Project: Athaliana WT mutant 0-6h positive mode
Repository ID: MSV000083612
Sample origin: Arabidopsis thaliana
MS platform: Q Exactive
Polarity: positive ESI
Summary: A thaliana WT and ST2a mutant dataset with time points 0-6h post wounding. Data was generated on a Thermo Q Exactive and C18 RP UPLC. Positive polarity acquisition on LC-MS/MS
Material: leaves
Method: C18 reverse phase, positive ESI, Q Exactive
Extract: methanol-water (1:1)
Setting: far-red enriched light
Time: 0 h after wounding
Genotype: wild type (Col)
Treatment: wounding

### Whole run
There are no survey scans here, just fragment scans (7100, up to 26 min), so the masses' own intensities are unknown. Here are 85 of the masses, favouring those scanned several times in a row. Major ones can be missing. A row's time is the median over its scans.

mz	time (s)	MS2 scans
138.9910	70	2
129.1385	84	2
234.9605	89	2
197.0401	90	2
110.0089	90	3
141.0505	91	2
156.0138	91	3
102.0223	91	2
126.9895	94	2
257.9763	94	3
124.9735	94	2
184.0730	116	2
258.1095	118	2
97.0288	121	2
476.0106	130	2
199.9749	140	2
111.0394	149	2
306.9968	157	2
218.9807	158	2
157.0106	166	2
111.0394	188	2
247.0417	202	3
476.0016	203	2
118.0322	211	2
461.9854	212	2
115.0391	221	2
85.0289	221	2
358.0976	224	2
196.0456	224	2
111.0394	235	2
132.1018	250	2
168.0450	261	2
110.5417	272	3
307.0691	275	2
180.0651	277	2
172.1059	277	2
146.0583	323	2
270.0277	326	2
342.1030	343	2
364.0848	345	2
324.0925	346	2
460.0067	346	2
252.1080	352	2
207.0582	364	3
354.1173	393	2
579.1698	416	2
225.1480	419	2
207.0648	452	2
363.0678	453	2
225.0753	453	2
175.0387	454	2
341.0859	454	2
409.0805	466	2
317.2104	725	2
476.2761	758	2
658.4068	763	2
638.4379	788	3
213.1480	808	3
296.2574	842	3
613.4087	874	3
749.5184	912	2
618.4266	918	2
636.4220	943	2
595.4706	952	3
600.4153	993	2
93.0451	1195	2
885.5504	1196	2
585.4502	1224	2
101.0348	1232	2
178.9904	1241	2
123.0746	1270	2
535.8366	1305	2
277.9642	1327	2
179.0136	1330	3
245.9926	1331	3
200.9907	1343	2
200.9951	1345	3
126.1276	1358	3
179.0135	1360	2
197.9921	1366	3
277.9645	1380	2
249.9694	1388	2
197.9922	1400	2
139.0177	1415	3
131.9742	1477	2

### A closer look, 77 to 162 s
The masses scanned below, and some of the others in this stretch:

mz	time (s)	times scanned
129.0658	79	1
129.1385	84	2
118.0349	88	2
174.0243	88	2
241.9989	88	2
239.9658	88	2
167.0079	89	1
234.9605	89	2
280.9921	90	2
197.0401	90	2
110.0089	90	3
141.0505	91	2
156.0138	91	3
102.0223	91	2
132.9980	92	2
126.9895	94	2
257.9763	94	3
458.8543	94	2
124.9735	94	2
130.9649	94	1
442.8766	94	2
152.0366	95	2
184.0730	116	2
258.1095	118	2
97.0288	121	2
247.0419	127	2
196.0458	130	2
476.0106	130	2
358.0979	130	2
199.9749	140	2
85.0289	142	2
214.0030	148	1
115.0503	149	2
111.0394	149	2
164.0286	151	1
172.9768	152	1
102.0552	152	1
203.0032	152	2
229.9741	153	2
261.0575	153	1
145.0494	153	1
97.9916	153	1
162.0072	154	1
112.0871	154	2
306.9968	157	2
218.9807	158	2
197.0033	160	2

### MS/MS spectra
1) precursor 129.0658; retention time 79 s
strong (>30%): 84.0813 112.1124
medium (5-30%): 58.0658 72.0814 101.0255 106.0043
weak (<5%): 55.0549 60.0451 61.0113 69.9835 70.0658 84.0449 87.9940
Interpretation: Ion C5H9N2O2+, likely [M+H]+ of C5H8N2O2; structure open. Some main peaks are unassigned, so the spectrum may be mixed.

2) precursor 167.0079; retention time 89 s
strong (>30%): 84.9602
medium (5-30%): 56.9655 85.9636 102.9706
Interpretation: Likely inorganic or metal-containing ion. Confidence 0.80.

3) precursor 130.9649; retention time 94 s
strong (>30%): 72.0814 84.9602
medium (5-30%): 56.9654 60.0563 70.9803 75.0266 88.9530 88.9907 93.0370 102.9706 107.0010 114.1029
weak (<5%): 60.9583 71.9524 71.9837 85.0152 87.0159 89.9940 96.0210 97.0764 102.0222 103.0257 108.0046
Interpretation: Reads as calcium adduct ion (CaC2H3O4+). Confidence 0.79.

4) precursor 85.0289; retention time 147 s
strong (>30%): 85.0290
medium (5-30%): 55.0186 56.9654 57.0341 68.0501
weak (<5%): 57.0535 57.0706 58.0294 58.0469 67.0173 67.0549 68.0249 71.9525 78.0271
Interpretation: Ion C4H5O2+, likely [M+H]+ of C4H4O2; structure open. Confidence 0.83.
Peaks: 55.0186 C3H3O+ (CH2O lost); 57.0341 C3H5O+ (CO lost); 67.0173 C4H3O+ (H2O lost); 85.0290 C4H5O2+ (precursor)
Chance of each structure for C4H4O2 [M+H]+: 2(5H)-Furanone, O=C1C=CCO1: 0.19; something else: 0.81

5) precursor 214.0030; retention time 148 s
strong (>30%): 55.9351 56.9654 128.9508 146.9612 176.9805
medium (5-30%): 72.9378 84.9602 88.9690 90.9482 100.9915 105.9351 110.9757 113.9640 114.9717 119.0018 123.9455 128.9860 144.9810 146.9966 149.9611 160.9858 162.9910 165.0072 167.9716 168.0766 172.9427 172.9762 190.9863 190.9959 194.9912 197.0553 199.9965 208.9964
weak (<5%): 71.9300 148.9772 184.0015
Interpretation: Likely inorganic or metal-containing ion. Confidence 0.80.

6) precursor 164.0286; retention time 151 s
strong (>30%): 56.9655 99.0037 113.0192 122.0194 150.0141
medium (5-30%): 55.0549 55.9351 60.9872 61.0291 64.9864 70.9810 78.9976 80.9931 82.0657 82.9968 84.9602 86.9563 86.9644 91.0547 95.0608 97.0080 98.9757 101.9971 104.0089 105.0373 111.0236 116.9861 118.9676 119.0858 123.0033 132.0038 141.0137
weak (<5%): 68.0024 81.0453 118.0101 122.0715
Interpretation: Neutral losses: CH4O to 132.0038, C2H2O to 122.0194. Small ions: 91.0547 C7H7+. No formula scored well. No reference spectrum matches.

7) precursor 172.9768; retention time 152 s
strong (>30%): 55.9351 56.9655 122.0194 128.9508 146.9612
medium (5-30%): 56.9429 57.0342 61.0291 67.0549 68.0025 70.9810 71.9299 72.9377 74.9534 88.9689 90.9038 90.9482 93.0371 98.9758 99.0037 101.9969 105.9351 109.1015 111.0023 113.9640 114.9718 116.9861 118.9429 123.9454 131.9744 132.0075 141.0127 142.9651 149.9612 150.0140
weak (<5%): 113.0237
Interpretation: Reads as iron adduct ion (FeC5H6N2Na+). Confidence 0.92.

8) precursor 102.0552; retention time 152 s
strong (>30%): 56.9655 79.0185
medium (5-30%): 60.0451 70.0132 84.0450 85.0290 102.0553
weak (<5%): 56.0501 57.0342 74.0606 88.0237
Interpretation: Best ion formula, uncertain: C4H8NO2+. Some main peaks are unassigned, so the spectrum may be mixed.

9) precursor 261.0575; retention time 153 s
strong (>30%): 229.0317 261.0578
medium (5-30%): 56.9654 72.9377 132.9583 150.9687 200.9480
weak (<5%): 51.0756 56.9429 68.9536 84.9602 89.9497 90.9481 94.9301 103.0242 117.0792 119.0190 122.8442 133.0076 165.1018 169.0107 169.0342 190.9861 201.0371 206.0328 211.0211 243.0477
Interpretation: Ion C8H14NaO8+, likely [M+Na]+ of C8H14O8; structure open.

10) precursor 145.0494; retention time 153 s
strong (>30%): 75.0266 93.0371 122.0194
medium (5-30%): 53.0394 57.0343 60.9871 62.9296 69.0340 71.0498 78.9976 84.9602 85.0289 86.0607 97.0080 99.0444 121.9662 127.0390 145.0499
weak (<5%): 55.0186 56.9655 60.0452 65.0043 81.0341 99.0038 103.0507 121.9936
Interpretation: Composition C6H9O4+; not identified further. Some main peaks are unassigned, so the spectrum may be mixed.

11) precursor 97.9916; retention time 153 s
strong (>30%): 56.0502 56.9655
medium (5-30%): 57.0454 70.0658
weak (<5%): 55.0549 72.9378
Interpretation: No formula scored well. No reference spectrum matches.

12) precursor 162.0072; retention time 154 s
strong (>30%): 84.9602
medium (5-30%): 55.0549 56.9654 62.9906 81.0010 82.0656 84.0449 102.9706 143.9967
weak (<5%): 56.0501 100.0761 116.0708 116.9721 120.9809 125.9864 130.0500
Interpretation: Reads as calcium adduct ion (CaC3H8NO4+). Confidence 0.66.

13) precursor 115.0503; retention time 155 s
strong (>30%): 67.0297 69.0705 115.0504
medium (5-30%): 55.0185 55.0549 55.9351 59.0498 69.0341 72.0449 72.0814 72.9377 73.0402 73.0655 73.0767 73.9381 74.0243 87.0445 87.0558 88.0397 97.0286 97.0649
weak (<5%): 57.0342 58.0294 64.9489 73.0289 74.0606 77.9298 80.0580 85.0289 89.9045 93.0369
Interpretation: Best ion formula, uncertain: C4H7N2O2+. Confidence 0.66.
Peaks: 55.0185 C3H3O+ (CH4N2O lost); 57.0342 C3H5O+ (CH2N2O lost); 58.0294 C2H4NO+ (C2H3NO lost); 59.0498 C3H7O+ (CN2O lost); 67.0297 C3H3N2+ (CH4O2 lost); 72.0449 C3H6NO+ (HNCO lost); 73.0289 C3H5O2+ (CH2N2 lost); 73.0402 C2H5N2O+ (C2H2O lost); 74.0243 C2H4NO2+ (C2H3N lost); 87.0558 C3H7N2O+ (CO lost); 88.0397 C3H6NO2+ (HCN lost); 115.0504 C4H7N2O2+ (precursor)

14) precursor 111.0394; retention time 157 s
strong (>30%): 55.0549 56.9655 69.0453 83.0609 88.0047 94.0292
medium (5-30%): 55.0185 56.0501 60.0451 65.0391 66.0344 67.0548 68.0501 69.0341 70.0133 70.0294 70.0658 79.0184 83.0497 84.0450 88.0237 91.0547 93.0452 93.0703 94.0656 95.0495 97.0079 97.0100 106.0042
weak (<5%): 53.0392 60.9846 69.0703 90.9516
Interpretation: Small ions: 60.0451 C2H6NO+. No formula scored well. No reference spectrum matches.

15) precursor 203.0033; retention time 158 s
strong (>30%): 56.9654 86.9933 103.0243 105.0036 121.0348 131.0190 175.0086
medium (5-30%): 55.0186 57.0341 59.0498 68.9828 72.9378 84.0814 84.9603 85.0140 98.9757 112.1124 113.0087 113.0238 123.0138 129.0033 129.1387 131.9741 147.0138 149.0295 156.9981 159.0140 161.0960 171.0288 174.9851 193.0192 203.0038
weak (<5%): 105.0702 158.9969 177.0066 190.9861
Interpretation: Neutral losses: CO to 175.0086. Small ions: 113.0238 C5H5O3+, 57.0341 C3H5O+, 55.0186 C3H3O+. No formula scored well. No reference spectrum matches.

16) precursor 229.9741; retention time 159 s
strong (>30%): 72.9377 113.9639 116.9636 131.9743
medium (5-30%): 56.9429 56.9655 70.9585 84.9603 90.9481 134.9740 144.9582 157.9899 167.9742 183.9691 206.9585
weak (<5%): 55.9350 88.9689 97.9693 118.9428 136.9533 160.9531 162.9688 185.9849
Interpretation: Likely inorganic or metal-containing ion. Confidence 0.80.

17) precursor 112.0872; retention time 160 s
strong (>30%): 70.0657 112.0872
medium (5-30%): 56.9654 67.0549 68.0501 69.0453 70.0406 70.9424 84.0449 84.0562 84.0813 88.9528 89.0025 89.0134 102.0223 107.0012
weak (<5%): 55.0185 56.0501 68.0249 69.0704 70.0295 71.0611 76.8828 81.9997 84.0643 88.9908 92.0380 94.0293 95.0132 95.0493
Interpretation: Composition C5H10N3+; not identified further. This scan alone may not settle the call.

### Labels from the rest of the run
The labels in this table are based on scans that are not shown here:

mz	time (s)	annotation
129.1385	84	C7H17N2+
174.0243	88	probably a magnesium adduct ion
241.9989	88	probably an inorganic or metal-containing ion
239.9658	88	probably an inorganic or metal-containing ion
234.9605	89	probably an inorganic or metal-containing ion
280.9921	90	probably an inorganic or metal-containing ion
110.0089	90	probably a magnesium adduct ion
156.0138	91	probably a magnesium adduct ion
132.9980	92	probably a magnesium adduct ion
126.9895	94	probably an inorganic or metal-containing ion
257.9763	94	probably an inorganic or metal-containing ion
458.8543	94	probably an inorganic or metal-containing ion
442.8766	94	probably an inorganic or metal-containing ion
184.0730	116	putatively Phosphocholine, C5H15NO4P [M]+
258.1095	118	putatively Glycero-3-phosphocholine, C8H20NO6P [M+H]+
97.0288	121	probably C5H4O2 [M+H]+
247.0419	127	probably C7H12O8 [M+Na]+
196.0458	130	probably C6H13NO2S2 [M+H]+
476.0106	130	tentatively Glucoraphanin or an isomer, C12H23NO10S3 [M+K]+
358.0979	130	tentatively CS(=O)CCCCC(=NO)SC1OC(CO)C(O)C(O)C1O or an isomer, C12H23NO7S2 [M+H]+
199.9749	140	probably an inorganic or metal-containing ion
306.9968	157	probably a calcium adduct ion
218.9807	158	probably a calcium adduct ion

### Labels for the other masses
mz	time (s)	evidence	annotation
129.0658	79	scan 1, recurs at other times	probably C5H8N2O2 [M+H]+ (the spectrum may be mixed) (perhaps background, or a peak's tail)
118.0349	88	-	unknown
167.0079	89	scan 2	probably an inorganic or metal-containing ion
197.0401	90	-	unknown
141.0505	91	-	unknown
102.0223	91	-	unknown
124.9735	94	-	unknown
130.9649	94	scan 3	probably a calcium adduct ion
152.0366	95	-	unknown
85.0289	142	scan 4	probably C4H4O2 [M+H]+
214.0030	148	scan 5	probably an inorganic or metal-containing ion
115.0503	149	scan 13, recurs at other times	tentatively C4H7N2O2+ (perhaps background, or a peak's tail)
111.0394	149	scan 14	unknown
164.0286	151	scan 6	unknown
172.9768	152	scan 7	probably an iron adduct ion
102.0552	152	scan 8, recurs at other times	tentatively C4H8NO2+ (the spectrum may be mixed) (perhaps background, or a peak's tail)
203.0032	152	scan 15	unknown
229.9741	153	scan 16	probably an inorganic or metal-containing ion
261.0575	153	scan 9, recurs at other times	probably C8H14O8 [M+Na]+ (perhaps background, or a peak's tail)
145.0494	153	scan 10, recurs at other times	probably C6H9O4+ (the spectrum may be mixed) (perhaps background, or a peak's tail)
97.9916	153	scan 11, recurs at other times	unknown (perhaps background, or a peak's tail)
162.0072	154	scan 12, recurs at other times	probably a calcium adduct ion (perhaps background, or a peak's tail)
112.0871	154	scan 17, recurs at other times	probably C5H10N3+ (perhaps background, or a peak's tail)
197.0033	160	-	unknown